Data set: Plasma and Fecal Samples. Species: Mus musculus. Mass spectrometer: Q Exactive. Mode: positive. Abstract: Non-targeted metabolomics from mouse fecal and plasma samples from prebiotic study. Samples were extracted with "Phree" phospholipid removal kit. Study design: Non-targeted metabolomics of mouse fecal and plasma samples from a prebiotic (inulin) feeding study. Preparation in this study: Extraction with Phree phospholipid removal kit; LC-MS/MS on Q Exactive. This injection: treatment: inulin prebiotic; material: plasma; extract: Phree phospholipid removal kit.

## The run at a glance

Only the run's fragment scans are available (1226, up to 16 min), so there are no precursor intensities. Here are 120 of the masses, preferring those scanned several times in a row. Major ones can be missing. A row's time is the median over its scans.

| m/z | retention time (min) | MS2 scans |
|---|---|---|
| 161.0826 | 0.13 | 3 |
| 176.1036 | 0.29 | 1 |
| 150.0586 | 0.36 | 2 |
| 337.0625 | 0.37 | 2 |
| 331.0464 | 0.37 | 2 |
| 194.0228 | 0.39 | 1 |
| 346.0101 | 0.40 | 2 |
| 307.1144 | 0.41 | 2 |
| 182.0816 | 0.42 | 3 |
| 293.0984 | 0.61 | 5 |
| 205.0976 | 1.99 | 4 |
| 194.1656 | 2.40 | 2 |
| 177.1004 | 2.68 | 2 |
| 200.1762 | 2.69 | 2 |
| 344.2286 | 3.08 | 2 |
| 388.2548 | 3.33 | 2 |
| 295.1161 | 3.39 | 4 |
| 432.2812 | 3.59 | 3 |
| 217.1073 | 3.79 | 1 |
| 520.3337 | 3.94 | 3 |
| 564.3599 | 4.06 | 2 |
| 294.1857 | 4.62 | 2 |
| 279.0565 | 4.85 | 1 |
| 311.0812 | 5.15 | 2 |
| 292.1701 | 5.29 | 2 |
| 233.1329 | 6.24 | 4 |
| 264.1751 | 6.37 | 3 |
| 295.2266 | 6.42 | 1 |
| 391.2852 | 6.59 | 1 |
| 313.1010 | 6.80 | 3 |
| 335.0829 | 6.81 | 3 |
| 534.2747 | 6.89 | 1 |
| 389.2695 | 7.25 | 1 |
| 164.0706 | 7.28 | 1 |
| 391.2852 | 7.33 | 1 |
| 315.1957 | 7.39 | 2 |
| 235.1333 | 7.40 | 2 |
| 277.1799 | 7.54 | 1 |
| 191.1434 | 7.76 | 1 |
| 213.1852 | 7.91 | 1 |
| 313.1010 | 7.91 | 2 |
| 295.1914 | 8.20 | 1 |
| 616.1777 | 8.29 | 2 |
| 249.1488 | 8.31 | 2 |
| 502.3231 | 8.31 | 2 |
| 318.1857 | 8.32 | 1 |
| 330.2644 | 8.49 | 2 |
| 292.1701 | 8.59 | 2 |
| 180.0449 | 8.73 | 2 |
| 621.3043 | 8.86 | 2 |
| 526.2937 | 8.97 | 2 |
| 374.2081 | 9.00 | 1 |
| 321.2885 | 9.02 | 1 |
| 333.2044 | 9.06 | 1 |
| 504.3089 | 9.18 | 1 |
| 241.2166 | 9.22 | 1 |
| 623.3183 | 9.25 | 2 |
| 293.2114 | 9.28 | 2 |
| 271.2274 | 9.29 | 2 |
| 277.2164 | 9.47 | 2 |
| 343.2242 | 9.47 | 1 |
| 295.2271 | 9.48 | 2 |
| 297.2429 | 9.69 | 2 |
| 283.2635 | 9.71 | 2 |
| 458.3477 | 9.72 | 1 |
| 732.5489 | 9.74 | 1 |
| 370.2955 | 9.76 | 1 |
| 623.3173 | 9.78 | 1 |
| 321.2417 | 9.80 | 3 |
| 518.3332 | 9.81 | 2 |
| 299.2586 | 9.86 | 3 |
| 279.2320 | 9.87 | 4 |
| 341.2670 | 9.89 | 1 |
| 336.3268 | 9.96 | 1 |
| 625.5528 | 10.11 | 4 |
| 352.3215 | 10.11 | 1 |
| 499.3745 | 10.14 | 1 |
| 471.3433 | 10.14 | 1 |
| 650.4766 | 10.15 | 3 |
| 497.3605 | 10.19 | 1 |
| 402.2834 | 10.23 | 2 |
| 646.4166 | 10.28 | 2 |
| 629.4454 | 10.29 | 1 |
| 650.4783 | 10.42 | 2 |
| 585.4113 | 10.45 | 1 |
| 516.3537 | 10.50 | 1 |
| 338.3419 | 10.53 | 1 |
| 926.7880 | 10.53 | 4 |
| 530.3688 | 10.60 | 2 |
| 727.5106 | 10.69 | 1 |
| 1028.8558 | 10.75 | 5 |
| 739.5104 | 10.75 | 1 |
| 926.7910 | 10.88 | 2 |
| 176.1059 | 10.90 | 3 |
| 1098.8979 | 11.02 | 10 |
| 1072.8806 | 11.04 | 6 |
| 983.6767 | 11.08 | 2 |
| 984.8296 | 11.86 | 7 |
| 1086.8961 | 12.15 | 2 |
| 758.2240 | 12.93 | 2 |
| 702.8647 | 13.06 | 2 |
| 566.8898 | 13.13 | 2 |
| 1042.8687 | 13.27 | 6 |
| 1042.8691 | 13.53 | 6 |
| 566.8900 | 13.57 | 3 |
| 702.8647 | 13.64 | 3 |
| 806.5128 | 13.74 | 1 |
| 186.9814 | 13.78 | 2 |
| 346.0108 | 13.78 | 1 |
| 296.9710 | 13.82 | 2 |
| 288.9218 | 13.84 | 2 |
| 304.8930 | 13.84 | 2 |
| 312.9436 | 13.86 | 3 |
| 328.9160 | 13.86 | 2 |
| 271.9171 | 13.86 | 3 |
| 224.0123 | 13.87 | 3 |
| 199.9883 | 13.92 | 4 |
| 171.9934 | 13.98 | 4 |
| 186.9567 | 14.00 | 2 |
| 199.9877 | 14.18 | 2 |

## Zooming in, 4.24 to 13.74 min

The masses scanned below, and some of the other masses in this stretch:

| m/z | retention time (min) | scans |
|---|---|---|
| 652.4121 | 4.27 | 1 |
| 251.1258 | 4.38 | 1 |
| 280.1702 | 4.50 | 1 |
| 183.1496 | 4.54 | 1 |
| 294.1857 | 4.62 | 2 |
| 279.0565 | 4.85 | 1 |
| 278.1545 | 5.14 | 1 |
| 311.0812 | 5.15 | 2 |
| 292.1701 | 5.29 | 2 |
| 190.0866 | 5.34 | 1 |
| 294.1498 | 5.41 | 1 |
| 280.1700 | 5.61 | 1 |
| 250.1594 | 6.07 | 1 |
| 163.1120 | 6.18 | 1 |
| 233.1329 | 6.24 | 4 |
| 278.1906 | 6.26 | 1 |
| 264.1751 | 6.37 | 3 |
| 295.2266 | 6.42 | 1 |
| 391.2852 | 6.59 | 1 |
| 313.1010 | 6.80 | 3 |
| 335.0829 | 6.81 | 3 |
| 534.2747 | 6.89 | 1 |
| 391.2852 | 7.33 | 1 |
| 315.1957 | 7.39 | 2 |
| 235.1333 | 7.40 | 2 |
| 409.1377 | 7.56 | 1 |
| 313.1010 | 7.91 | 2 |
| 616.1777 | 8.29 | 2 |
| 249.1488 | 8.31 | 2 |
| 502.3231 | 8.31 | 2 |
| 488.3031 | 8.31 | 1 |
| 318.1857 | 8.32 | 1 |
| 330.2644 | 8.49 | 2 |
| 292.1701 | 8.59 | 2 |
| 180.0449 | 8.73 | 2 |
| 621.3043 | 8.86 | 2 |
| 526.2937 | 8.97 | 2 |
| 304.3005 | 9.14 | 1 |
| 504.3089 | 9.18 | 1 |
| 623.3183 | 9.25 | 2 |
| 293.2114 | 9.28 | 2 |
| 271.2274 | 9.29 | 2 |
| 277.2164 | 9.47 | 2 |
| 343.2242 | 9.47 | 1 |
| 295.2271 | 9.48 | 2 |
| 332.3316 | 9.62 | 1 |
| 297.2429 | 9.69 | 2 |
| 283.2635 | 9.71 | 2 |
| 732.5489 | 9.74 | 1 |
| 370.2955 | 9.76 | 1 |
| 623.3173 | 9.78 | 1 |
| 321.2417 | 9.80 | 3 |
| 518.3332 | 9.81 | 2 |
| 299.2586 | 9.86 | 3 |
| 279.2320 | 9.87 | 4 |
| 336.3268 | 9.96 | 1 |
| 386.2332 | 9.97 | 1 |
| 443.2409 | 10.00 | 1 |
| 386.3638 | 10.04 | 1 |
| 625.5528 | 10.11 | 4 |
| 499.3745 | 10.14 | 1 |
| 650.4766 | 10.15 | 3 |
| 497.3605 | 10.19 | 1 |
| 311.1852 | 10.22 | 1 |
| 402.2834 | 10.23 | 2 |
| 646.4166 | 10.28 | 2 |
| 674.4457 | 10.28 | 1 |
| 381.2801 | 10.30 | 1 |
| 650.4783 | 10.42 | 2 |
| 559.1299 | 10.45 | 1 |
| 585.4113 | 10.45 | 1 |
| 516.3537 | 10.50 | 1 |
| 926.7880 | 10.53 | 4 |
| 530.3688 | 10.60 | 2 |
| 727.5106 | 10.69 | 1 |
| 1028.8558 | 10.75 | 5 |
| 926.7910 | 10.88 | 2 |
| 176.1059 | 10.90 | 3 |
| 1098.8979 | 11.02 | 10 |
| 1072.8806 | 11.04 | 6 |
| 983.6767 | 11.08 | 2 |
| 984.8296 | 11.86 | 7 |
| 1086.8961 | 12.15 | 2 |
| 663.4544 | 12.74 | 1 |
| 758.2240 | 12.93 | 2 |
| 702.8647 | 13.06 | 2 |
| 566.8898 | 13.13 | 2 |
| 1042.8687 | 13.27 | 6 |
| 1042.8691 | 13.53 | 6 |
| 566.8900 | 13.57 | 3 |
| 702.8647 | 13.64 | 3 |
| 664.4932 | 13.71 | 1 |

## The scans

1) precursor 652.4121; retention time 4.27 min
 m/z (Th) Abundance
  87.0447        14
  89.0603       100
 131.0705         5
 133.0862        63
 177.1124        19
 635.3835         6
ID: Level 3: C28H58O15 | [M+NH4]+ | HO-PEG14-OH or isomer | OCCOCCOCCOCCOCCOCCOCCOCCOCCOCCOCCOCCOCCOCCO.
Assigned peaks:
  m/z 177.1124 C8H17O4+
  m/z 133.0862 C6H13O3+
  m/z 131.0705 C6H11O3+
  m/z 89.0603 C4H9O2+
  m/z 87.0447 C4H7O2+

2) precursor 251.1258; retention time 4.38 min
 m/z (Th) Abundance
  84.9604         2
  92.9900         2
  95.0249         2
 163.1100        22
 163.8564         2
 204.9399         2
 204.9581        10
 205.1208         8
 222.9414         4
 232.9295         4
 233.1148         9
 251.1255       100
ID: C12H20NaO4+; most likely C12H20O4 as [M+Na]+. No structure assigned. Confidence 0.91.
Assigned peaks:
  m/z 251.1255 C12H20NaO4+ (precursor)
  m/z 233.1148 C12H18NaO3+
  m/z 205.1208 C11H18NaO2+
  m/z 163.1100 C9H16NaO+

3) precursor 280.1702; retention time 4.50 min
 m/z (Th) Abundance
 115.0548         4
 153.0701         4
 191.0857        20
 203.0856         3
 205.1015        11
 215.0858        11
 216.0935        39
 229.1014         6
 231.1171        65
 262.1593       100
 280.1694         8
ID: [M+H]+ of E-10-Hydroxynortriptyline (C19H21NO); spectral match. c1ccc2c(c1)C(=CCCNC)c1ccccc1CC2O.
Assigned peaks:
  m/z 280.1694 C19H22NO+ (precursor)
  m/z 262.1593 C19H20N+
  m/z 231.1171 C18H15+
  m/z 216.0935 C17H12+•
  m/z 205.1015 C16H13+
  m/z 203.0856 C16H11+
  m/z 191.0857 C15H11+
  m/z 153.0701 C12H9+
  m/z 115.0548 C9H7+

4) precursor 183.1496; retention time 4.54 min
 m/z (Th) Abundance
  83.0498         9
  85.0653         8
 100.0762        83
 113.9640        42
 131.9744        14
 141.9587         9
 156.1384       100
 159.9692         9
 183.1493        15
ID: C10H19N2O+; most likely C10H18N2O as [M+H]+. No structure assigned. Confidence 0.95.
Assigned peaks:
  m/z 183.1493 C10H19N2O+ (precursor)
  m/z 156.1384 C9H18NO+
  m/z 100.0762 C5H10NO+
  m/z 85.0653 C5H9O+
  m/z 83.0498 C5H7O+

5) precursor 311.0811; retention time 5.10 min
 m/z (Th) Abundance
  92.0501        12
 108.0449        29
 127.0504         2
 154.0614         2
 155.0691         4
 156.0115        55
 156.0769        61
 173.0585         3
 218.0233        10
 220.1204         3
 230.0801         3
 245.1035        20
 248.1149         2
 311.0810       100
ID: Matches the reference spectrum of Sulfadimethoxine. Formula C12H14N4O4S, ion [M+H]+, structure c1(S(=O)(=O)Nc2cc(OC)nc(OC)n2)ccc(N)cc1.
Assigned peaks:
  m/z 311.0810 C12H15N4O4S+ (precursor)
  m/z 245.1035 C12H13N4O2+
  m/z 218.0233 C6H8N3O4S+
  m/z 156.0769 C6H10N3O2+
  m/z 156.0115 C6H6NO2S+
  m/z 154.0614 C6H8N3O2+
  m/z 127.0504 C5H7N2O2+
  m/z 108.0449 C6H6NO+
  m/z 92.0501 C6H6N+

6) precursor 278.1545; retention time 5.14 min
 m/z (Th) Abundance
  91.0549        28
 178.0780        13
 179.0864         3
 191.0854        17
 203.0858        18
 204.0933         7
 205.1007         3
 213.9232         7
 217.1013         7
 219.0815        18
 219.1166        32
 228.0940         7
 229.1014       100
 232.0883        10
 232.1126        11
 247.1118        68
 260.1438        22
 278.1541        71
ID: C19H20NO+; most likely C19H19NO as [M+H]+. No structure assigned. Confidence 0.96.
Assigned peaks:
  m/z 278.1541 C19H20NO+ (precursor)
  m/z 260.1438 C19H18N+
  m/z 247.1118 C18H15O+
  m/z 232.1126 C17H14N+
  m/z 229.1014 C18H13+
  m/z 219.1166 C17H15+
  m/z 219.0815 C16H11O+
  m/z 217.1013 C17H13+
  m/z 203.0858 C16H11+
  m/z 191.0854 C15H11+
  m/z 178.0780 C14H10+•
  m/z 91.0549 C7H7+
Candidates for C19H19NO [M+H]+, with the chance of each:
  CNCCC=C1c2ccccc2C2OC2c2ccccc21 (in silico), p=10%
  CNCCC=C1c2ccccc2CC(=O)c2ccccc21 (in silico), p=4%
  other, p=86%

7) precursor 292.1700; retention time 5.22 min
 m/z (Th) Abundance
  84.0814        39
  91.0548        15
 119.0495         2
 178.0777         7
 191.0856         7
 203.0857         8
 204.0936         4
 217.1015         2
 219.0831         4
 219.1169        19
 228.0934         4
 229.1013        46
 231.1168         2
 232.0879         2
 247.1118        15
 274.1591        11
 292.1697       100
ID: C20H22NO+; most likely C20H21NO as [M+H]+. No structure assigned. Confidence 0.93.
Assigned peaks:
  m/z 292.1697 C20H22NO+ (precursor)
  m/z 274.1591 C20H20N+
  m/z 247.1118 C18H15O+
  m/z 231.1168 C18H15+
  m/z 229.1013 C18H13+
  m/z 219.1169 C17H15+
  m/z 217.1015 C17H13+
  m/z 203.0857 C16H11+
  m/z 191.0856 C15H11+
  m/z 178.0777 C14H10+•
  m/z 119.0495 C8H7O+
  m/z 91.0548 C7H7+
  m/z 84.0814 C5H10N+
Candidates for C20H21NO [M+H]+, with the chance of each:
  CN(C)CCC=C1c2ccccc2C2OC2c2ccccc21, p=24%
  CN(C)CCC=C1c2ccccc2CC(=O)c2ccccc21 (in silico), p=14%
  other, p=62%

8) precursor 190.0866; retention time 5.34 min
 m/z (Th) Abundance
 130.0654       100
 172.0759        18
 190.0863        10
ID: C11H12NO2+; most likely C11H11NO2 as [M+H]+. No structure assigned. Confidence 0.99.
Assigned peaks:
  m/z 190.0863 C11H12NO2+ (precursor)
  m/z 172.0759 C11H10NO+
  m/z 130.0654 C9H8N+

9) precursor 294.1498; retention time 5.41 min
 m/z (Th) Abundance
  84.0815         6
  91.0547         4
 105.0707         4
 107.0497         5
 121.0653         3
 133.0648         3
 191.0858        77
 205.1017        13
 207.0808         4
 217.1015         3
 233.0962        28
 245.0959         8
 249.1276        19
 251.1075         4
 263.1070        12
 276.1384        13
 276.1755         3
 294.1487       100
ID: Level 4: C19H19NO2 | [M+H]+.
Assigned peaks:
  m/z 294.1487 C19H20NO2+ (precursor)
  m/z 276.1384 C19H18NO+
  m/z 263.1070 C18H15O2+
  m/z 251.1075 C17H15O2+
  m/z 249.1276 C18H17O+
  m/z 245.0959 C18H13O+
  m/z 233.0962 C17H13O+
  m/z 207.0808 C15H11O+
  m/z 205.1017 C16H13+
  m/z 191.0858 C15H11+
  m/z 107.0497 C7H7O+
  m/z 105.0707 C8H9+
  m/z 91.0547 C7H7+
  m/z 84.0815 C5H10N+

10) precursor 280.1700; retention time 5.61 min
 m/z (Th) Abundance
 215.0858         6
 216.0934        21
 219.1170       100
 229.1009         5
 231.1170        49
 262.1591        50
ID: C19H22NO+; most likely C19H21NO as [M+H]+. No structure assigned. Confidence 0.98. Likely class: Dibenzocycloheptenes.
Assigned peaks:
  m/z 262.1591 C19H20N+
  m/z 231.1170 C18H15+
  m/z 219.1170 C17H15+
  m/z 216.0934 C17H12+•
Candidates for C19H21NO [M+H]+, with the chance of each:
  E-10-Hydroxynortriptyline, CNCCC=C1c2ccccc2CC(O)c2ccccc21, p=39%
  CNCC(CO)=C1c2ccccc2CCc2ccccc21, p=3%
  other, p=58%

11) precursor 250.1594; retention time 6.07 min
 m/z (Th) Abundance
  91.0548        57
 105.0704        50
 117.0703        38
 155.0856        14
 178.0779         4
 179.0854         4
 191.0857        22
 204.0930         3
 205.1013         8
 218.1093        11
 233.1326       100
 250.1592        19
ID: Composition C18H20N+; not identified further. Confidence 1.00. Likely class: Dibenzocycloheptenes.
Assigned peaks:
  m/z 250.1592 C18H20N+ (precursor)
  m/z 233.1326 C18H17+
  m/z 218.1093 C17H14+•
  m/z 205.1013 C16H13+
  m/z 191.0857 C15H11+
  m/z 179.0854 C14H11+
  m/z 155.0856 C12H11+
  m/z 117.0703 C9H9+
  m/z 105.0704 C8H9+
  m/z 91.0548 C7H7+

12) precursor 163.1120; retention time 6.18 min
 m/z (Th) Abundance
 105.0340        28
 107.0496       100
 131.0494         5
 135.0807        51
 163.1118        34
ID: Composition C11H15O+; not identified further. Confidence 1.00.
Assigned peaks:
  m/z 163.1118 C11H15O+ (precursor)
  m/z 135.0807 C9H11O+
  m/z 107.0496 C7H7O+
  m/z 105.0340 C7H5O+

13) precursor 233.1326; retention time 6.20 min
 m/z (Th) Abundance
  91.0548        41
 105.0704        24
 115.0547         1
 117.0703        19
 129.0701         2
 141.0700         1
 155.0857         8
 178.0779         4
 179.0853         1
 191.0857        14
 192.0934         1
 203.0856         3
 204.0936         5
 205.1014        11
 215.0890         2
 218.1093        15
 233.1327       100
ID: Composition C18H17+; not identified further. Confidence 1.00.
Assigned peaks:
  m/z 233.1327 C18H17+ (precursor)
  m/z 218.1093 C17H14+•
  m/z 205.1014 C16H13+
  m/z 204.0936 C16H12+•
  m/z 203.0856 C16H11+
  m/z 191.0857 C15H11+
  m/z 155.0857 C12H11+
  m/z 129.0701 C10H9+
  m/z 117.0703 C9H9+
  m/z 105.0704 C8H9+
  m/z 91.0548 C7H7+

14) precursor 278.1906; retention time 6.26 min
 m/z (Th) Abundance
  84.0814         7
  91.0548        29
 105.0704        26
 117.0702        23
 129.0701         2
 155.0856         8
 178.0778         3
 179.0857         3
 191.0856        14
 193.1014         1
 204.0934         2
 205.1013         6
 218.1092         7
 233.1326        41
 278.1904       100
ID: Amitriptyline, C20H23N, [M+H]+, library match (level 2). SMILES CN(C)CCC=C1c2ccccc2CCc2ccccc21 Regioisomers cannot be ruled out by MS2.
Assigned peaks:
  m/z 278.1904 C20H24N+ (precursor)
  m/z 233.1326 C18H17+
  m/z 218.1092 C17H14+•
  m/z 205.1013 C16H13+
  m/z 193.1014 C15H13+
  m/z 191.0856 C15H11+
  m/z 179.0857 C14H11+
  m/z 155.0856 C12H11+
  m/z 129.0701 C10H9+
  m/z 117.0702 C9H9+
  m/z 105.0704 C8H9+
  m/z 91.0548 C7H7+ benzyl/tropylium
  m/z 84.0814 C5H10N+

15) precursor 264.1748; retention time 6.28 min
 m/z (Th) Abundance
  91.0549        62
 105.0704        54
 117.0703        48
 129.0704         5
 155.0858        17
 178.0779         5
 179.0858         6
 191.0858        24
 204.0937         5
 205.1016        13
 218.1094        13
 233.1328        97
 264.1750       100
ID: Nortriptyline, C19H21N, [M+H]+, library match (level 2). SMILES C(CC=C1c2ccccc2CCc2ccccc21)NC.
Assigned peaks:
  m/z 264.1750 C19H22N+ (precursor)
  m/z 233.1328 C18H17+
  m/z 218.1094 C17H14+•
  m/z 205.1016 C16H13+
  m/z 191.0858 C15H11+
  m/z 179.0858 C14H11+
  m/z 155.0858 C12H11+
  m/z 129.0704 C10H9+
  m/z 117.0703 C9H9+
  m/z 105.0704 C8H9+
  m/z 91.0549 C7H7+ benzyl/tropylium

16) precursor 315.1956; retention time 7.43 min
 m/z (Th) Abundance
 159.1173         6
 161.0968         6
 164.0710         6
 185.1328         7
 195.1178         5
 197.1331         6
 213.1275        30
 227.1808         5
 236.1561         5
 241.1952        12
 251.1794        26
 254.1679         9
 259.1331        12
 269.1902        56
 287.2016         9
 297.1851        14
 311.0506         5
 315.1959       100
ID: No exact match. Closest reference: 7-oxo-13-epi-pimara-8,15-dien-18-oic acid, C=CC1(C)CCC2=C(C1)C(=O)CC1C(C)(C(=O)O)CCCC21C ([M+H]+ 317.2111), shifted by -2.0157 (-H2). 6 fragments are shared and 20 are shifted. Likely C20H26O3, observed as [M+H]+. Treat the relationship as a lead only.
Assigned peaks:
  m/z 315.1959 C20H27O3+ (precursor)
  m/z 297.1851 C20H25O2+
  m/z 269.1902 C19H25O+
  m/z 259.1331 C16H19O3+
  m/z 251.1794 C19H23+
  m/z 241.1952 C18H25+
  m/z 227.1808 C17H23+
  m/z 213.1275 C15H17O+
  m/z 197.1331 C15H17+
  m/z 195.1178 C15H15+
  m/z 185.1328 C14H17+
  m/z 161.0968 C11H13O+
  m/z 159.1173 C12H15+

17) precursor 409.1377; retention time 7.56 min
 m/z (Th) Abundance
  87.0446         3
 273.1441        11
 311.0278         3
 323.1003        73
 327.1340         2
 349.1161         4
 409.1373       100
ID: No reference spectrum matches. Ranked ion formulas (unconfirmed): C18H25N4O3S2+ 0.10.

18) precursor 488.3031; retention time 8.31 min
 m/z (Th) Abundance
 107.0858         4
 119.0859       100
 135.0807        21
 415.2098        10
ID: Composition C28H42NO6+; not identified further. Confidence 0.96.
Assigned peaks:
  m/z 135.0807 C9H11O+
  m/z 119.0859 C9H11+

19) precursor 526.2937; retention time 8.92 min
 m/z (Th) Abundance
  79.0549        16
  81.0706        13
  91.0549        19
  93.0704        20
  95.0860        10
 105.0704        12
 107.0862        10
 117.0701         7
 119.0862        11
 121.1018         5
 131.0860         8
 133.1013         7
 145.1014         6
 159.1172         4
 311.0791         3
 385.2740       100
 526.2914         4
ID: LPE 22:6, C27H44NO7P, [M+H]+; lysophosphatidylethanolamine by its class-specific fragments. The chain is known only by its carbons and double bonds.
Assigned peaks:
  m/z 526.2914 C27H45NO7P+ (precursor)
  m/z 385.2740 C25H37O3+
  m/z 159.1172 C12H15+
  m/z 145.1014 C11H13+
  m/z 133.1013 C10H13+
  m/z 131.0860 C10H11+
  m/z 121.1018 C9H13+
  m/z 119.0862 C9H11+
  m/z 117.0701 C9H9+
  m/z 107.0862 C8H11+
  m/z 105.0704 C8H9+
  m/z 95.0860 C7H11+
  m/z 93.0704 C7H9+
  m/z 91.0549 C7H7+
  m/z 81.0706 C6H9+
  m/z 79.0549 C6H7+

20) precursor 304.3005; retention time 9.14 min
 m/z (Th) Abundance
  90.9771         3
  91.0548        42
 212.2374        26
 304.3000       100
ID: Composition C21H38N+; not identified further. Confidence 1.00.
Assigned peaks:
  m/z 304.3000 C21H38N+ (precursor)
  m/z 212.2374 C14H30N+
  m/z 91.0548 C7H7+

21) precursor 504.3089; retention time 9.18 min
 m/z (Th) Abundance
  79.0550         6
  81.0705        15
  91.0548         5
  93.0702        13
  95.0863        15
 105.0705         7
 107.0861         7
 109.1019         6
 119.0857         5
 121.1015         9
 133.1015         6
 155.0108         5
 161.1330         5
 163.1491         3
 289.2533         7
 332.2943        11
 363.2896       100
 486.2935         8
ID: Level 3: LPE 20:3 | C25H46NO7P | [M+H]+.
Assigned peaks:
  m/z 363.2896 C23H39O3+
  m/z 289.2533 C20H33O+
  m/z 161.1330 C12H17+
  m/z 155.0108 C3H8O5P+
  m/z 133.1015 C10H13+
  m/z 121.1015 C9H13+
  m/z 119.0857 C9H11+
  m/z 109.1019 C8H13+
  m/z 107.0861 C8H11+
  m/z 105.0705 C8H9+
  m/z 95.0863 C7H11+
  m/z 93.0702 C7H9+
  m/z 91.0548 C7H7+
  m/z 81.0705 C6H9+
  m/z 79.0550 C6H7+

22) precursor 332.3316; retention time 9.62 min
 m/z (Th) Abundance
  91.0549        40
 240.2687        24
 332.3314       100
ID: Composition C23H42N+; not identified further. Confidence 1.00. Likely class: Benzene and substituted derivatives.
Assigned peaks:
  m/z 332.3314 C23H42N+ (precursor)
  m/z 240.2687 C16H34N+
  m/z 91.0549 C7H7+

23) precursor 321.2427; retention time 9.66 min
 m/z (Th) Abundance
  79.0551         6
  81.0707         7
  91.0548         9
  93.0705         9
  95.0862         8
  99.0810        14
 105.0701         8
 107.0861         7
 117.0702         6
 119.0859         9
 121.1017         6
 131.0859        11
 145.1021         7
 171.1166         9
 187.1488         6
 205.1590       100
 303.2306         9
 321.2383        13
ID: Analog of FA 18:3;O; mass difference +26.0157, +C2H2. (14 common, 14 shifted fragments) Ion C20H33O3+, neutral C20H32O3. The link is tentative.
Assigned peaks:
  m/z 205.1590 C14H21O+
  m/z 187.1488 C14H19+
  m/z 171.1166 C13H15+
  m/z 145.1021 C11H13+
  m/z 131.0859 C10H11+
  m/z 121.1017 C9H13+
  m/z 119.0859 C9H11+
  m/z 117.0702 C9H9+
  m/z 107.0861 C8H11+
  m/z 105.0701 C8H9+
  m/z 99.0810 C6H11O+
  m/z 95.0862 C7H11+
  m/z 93.0705 C7H9+
  m/z 91.0548 C7H7+
  m/z 81.0707 C6H9+
  m/z 79.0551 C6H7+

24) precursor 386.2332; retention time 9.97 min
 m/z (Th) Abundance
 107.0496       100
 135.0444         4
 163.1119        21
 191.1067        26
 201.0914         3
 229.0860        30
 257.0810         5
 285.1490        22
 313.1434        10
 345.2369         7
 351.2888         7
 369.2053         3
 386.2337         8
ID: Composition C23H32NO4+; not identified further. Confidence 0.99. Likely class: Benzene and substituted derivatives.
Assigned peaks:
  m/z 386.2337 C23H32NO4+ (precursor)
  m/z 313.1434 C19H21O4+
  m/z 285.1490 C18H21O3+
  m/z 257.0810 C15H13O4+
  m/z 229.0860 C14H13O3+
  m/z 191.1067 C12H15O2+
  m/z 163.1119 C11H15O+
  m/z 135.0444 C8H7O2+
  m/z 107.0496 C7H7O+

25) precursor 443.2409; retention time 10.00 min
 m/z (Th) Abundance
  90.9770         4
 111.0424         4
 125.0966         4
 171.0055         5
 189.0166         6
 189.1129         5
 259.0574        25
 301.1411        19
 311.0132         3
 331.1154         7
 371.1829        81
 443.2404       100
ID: C24H36NaO6+; most likely C24H36O6 as [M+Na]+. No structure assigned. Confidence 0.94.
Assigned peaks:
  m/z 443.2404 C24H36NaO6+ (precursor)
  m/z 371.1829 C20H28NaO5+
  m/z 331.1154 C16H20NaO6+
  m/z 301.1411 C16H22NaO4+
  m/z 259.0574 C12H12NaO5+
  m/z 189.1129 C9H17O4+
  m/z 189.0166 C8H6NaO4+
  m/z 125.0966 C8H13O+
  m/z 111.0424 C4H8NaO2+

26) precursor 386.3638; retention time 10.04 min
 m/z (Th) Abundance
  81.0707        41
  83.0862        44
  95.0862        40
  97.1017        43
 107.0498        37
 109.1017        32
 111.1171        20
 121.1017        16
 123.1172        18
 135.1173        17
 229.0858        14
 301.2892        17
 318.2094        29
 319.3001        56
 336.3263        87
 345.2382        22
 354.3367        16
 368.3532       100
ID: C23H48NO3+; most likely C23H47NO3 as [M+H]+. No structure assigned. Confidence 0.85.
Assigned peaks:
  m/z 368.3532 C23H46NO2+
  m/z 354.3367 C22H44NO2+
  m/z 336.3263 C22H42NO+
  m/z 319.3001 C22H39O+
  m/z 301.2892 C22H37+
  m/z 135.1173 C10H15+
  m/z 123.1172 C9H15+
  m/z 121.1017 C9H13+
  m/z 111.1171 C8H15+
  m/z 109.1017 C8H13+
  m/z 107.0498 C7H7O+
  m/z 97.1017 C7H13+
  m/z 95.0862 C7H11+
  m/z 83.0862 C6H11+
  m/z 81.0707 C6H9+

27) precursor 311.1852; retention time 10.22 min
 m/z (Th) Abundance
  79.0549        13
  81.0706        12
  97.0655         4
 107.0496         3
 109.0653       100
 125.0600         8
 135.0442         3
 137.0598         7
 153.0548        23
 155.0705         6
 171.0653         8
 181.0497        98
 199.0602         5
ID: C17H27O5+; most likely C17H26O5 as [M+H]+. No structure assigned. Confidence 0.90.
Assigned peaks:
  m/z 199.0602 C9H11O5+
  m/z 181.0497 C9H9O4+
  m/z 171.0653 C8H11O4+
  m/z 155.0705 C8H11O3+
  m/z 153.0548 C8H9O3+
  m/z 137.0598 C8H9O2+
  m/z 125.0600 C7H9O2+
  m/z 109.0653 C7H9O+
  m/z 97.0655 C6H9O+
  m/z 81.0706 C6H9+
  m/z 79.0549 C6H7+
Candidates for C17H26O5 [M+H]+, with the chance of each:
  CC(C)COC(=O)C1=C(C(=O)OCC(C)C)C2(C)CCC1O2, p=11%
  dibutyl 3-oxatricyclo[3.2.1.02,4]octane-6,7-dicarboxylate, CCCCOC(=O)C1C2CC(C3OC23)C1C(=O)OCCCC, p=5%
  other, p=84%

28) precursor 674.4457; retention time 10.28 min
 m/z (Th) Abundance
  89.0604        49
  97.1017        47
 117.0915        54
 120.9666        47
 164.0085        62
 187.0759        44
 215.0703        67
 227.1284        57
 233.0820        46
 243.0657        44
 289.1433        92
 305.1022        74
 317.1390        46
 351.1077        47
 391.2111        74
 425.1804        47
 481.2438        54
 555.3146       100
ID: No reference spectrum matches. No formula scored well. Small ions: 117.0915 C6H13O2+, 97.1017 C7H13+, 89.0604 C4H9O2+.

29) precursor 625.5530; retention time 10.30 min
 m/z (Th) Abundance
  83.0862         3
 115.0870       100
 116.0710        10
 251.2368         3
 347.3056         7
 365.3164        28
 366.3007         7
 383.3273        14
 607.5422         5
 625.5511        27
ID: C37H73N2O5+; most likely C37H72N2O5 as [M+H]+. No structure assigned. Confidence 0.98. Likely class: Carboxylic acids and derivatives.
Assigned peaks:
  m/z 625.5511 C37H73N2O5+ (precursor)
  m/z 607.5422 C37H71N2O4+
  m/z 383.3273 C22H43N2O3+
  m/z 366.3007 C22H40NO3+
  m/z 365.3164 C22H41N2O2+
  m/z 116.0710 C5H10NO2+
  m/z 115.0870 C5H11N2O+
Candidates for C37H72N2O5 [M+H]+, with the chance of each:
  Ornithine-containing lipid, CC(C)CCCCCCCCCCCC(=O)OC(CCCCCCCCCCCC(C)C)CC(=O)NC(CCCN)C(=O)O, p=14%
  CCCCCCCCCCCCCCCC(=O)OC(CCCCCCCC)CCCCCCC(=O)NC(CCCN)C(=O)O, p=4%
  other, p=82%

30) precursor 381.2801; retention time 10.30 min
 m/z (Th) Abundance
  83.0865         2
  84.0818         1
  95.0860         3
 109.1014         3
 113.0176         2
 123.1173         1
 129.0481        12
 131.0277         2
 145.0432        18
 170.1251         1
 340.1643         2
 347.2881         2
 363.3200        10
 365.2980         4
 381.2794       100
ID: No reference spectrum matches. No formula scored well. Small ions: 123.1173 C9H15+, 109.1014 C8H13+, 95.0860 C7H11+, 83.0865 C6H11+.

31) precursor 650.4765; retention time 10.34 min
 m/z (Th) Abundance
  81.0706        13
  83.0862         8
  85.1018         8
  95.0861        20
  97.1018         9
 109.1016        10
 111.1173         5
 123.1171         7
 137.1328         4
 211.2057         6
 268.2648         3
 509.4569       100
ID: Fragments are those of a phosphatidylethanolamine. Mass fits PE 29:0, C34H68NO8P, as [M+H]+. Only the total of carbons and double bonds is known.
Assigned peaks:
  m/z 509.4569 C32H61O4+
  m/z 211.2057 C14H27O+
  m/z 137.1328 C10H17+
  m/z 123.1171 C9H15+
  m/z 111.1173 C8H15+
  m/z 109.1016 C8H13+
  m/z 97.1018 C7H13+
  m/z 95.0861 C7H11+
  m/z 85.1018 C6H13+
  m/z 83.0862 C6H11+
  m/z 81.0706 C6H9+

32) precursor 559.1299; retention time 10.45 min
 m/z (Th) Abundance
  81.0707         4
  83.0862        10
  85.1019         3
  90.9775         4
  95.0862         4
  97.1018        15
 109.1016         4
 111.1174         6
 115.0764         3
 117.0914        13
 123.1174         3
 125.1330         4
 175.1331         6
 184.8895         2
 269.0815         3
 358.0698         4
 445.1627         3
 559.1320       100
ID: Formula only (level 4): ion C23H27O16+; adduct uncertain.
Assigned peaks:
  m/z 559.1320 C23H27O16+ (precursor)
  m/z 358.0698 C18H14O8+•
  m/z 269.0815 C16H13O4+
  m/z 175.1331 C9H19O3+
  m/z 125.1330 C9H17+
  m/z 123.1174 C9H15+
  m/z 117.0914 C6H13O2+
  m/z 115.0764 C6H11O2+
  m/z 111.1174 C8H15+
  m/z 109.1016 C8H13+
  m/z 97.1018 C7H13+
  m/z 95.0862 C7H11+
  m/z 85.1019 C6H13+
  m/z 83.0862 C6H11+
  m/z 81.0707 C6H9+

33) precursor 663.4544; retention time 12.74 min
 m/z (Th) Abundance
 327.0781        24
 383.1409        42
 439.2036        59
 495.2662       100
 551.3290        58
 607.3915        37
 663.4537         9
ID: [M+H]+, C42H63O4P, CC(C)(C)c1ccc(OP(=O)(Oc2ccc(C(C)(C)C)cc2C(C)(C)C)Oc2ccc(C(C)(C)C)cc2C(C)(C)C)c(C(C)(C)C)c1, Tris(2,4-di-tert-butylphenyl)phosphate [level 2] Regioisomers cannot be ruled out by MS2.
Assigned peaks:
  m/z 663.4537 C42H64O4P+ (precursor)
  m/z 607.3915 C38H56O4P+
  m/z 551.3290 C34H48O4P+
  m/z 495.2662 C30H40O4P+
  m/z 439.2036 C26H32O4P+
  m/z 383.1409 C22H24O4P+

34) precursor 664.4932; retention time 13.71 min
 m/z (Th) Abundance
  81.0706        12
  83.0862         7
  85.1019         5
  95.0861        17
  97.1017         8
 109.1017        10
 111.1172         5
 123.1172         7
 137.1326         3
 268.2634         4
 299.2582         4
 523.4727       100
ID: phosphatidylethanolamine; PE 30:0; C35H70NO8P; [M+H]+. Only the total of carbons and double bonds is known.
Assigned peaks:
  m/z 523.4727 C33H63O4+
  m/z 123.1172 C9H15+
  m/z 111.1172 C8H15+
  m/z 109.1017 C8H13+
  m/z 97.1017 C7H13+
  m/z 95.0861 C7H11+
  m/z 85.1019 C6H13+
  m/z 83.0862 C6H11+
  m/z 81.0706 C6H9+

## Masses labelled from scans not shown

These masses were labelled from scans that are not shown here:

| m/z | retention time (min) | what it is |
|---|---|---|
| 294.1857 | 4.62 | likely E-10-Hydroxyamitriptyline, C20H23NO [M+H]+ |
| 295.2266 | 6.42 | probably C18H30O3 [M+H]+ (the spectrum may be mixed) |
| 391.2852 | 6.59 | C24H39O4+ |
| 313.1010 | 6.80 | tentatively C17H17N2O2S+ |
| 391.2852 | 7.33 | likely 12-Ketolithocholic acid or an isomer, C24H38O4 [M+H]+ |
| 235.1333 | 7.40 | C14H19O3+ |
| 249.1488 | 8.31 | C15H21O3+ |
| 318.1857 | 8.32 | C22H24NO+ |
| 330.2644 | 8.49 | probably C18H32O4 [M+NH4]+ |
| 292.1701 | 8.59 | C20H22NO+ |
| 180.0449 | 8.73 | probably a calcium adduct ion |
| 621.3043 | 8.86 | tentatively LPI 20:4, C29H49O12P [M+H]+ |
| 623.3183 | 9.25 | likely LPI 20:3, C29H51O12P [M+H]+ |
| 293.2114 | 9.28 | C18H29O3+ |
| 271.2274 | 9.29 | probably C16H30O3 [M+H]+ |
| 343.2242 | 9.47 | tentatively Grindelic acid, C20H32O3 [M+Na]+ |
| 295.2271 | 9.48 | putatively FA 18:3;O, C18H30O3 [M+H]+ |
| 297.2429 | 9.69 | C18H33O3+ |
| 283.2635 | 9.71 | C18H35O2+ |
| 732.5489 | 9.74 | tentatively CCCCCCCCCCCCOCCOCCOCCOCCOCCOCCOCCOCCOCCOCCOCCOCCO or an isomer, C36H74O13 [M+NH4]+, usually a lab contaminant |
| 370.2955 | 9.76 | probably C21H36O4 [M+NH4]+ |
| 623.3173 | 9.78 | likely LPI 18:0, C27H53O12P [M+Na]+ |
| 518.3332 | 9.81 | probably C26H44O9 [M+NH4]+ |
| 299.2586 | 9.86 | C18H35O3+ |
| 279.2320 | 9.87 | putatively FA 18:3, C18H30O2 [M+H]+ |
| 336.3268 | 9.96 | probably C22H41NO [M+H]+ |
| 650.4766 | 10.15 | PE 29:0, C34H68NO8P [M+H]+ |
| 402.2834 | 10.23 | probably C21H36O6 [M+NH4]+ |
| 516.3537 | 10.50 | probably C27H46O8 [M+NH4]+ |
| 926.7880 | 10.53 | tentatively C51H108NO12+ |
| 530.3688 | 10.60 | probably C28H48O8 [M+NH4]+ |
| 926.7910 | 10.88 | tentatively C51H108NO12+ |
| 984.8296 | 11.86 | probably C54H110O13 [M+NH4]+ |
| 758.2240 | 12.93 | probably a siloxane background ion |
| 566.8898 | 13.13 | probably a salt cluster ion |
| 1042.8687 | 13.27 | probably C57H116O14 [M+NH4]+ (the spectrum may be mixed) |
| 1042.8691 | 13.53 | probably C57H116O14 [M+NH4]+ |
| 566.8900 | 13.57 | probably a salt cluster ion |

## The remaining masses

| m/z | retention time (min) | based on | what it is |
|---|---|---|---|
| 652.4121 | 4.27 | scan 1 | tentatively HO-PEG14-OH or an isomer, C28H58O15 [M+NH4]+, usually a lab contaminant |
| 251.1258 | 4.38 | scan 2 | probably C12H20O4 [M+Na]+ |
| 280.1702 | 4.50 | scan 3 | putatively E-10-Hydroxynortriptyline, C19H21NO [M+H]+ |
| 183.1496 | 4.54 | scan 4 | probably C10H18N2O [M+H]+ |
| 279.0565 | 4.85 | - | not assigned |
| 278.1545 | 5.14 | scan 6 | probably C19H19NO [M+H]+ |
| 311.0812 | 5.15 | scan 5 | putatively Sulfadimethoxine, C12H14N4O4S [M+H]+, often an added standard |
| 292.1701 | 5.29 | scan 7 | probably C20H21NO [M+H]+ |
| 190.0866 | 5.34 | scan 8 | probably C11H11NO2 [M+H]+ |
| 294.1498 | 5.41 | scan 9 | probably C19H19NO2 [M+H]+ |
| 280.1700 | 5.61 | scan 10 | probably C19H21NO [M+H]+ |
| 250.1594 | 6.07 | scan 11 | C18H20N+ |
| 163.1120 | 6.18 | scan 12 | C11H15O+ |
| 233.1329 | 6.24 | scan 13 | C18H17+ |
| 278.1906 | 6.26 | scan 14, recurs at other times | putatively Amitriptyline, C20H23N [M+H]+ (perhaps background, or a peak's tail) |
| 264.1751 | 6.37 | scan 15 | putatively Nortriptyline, C19H21N [M+H]+ |
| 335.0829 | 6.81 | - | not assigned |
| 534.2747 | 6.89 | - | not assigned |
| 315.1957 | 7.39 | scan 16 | probably C20H26O3 [M+H]+ |
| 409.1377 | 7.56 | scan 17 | not assigned |
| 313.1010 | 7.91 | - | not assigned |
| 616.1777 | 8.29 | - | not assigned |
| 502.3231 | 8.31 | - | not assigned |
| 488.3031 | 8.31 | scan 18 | C28H42NO6+ |
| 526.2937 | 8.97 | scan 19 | LPE 22:6, C27H44NO7P [M+H]+ |
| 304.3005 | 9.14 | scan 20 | C21H38N+ |
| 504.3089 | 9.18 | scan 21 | LPE 20:3, C25H46NO7P [M+H]+ |
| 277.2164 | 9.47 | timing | probably [M+H-H2O]+ of the molecule that gives 295.2271 (putatively FA 18:3;O) |
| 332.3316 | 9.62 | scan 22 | C23H42N+ |
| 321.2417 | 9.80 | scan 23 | C20H33O3+ |
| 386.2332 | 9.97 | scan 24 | C23H32NO4+ |
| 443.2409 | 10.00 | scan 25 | probably C24H36O6 [M+Na]+ |
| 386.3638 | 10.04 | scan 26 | probably C23H47NO3 [M+H]+ |
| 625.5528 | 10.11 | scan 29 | probably C37H72N2O5 [M+H]+ |
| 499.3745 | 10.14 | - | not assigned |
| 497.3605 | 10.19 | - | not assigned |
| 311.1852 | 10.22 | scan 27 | probably C17H26O5 [M+H]+ |
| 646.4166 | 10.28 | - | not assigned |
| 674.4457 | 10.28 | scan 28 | not assigned |
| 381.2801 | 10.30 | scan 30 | not assigned |
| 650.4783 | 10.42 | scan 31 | PE 29:0, C34H68NO8P [M+H]+ |
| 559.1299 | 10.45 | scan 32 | C23H27O16+ |
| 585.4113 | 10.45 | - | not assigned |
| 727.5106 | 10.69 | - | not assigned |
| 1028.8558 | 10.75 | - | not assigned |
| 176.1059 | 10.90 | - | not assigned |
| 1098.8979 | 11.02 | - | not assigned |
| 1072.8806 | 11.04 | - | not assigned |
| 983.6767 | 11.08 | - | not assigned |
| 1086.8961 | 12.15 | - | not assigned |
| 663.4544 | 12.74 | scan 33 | putatively Tris(2,4-di-tert-butylphenyl)phosphate, C42H63O4P [M+H]+, usually a lab contaminant |
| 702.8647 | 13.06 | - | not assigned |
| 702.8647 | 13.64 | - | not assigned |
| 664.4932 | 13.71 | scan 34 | PE 30:0, C35H70NO8P [M+H]+ |

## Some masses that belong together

- At 9.48 min, 2 masses probably come from one molecule, putatively FA 18:3;O (C18H30O3): 295.2271 [M+H]+ and 277.2164 [M+H-H2O]+.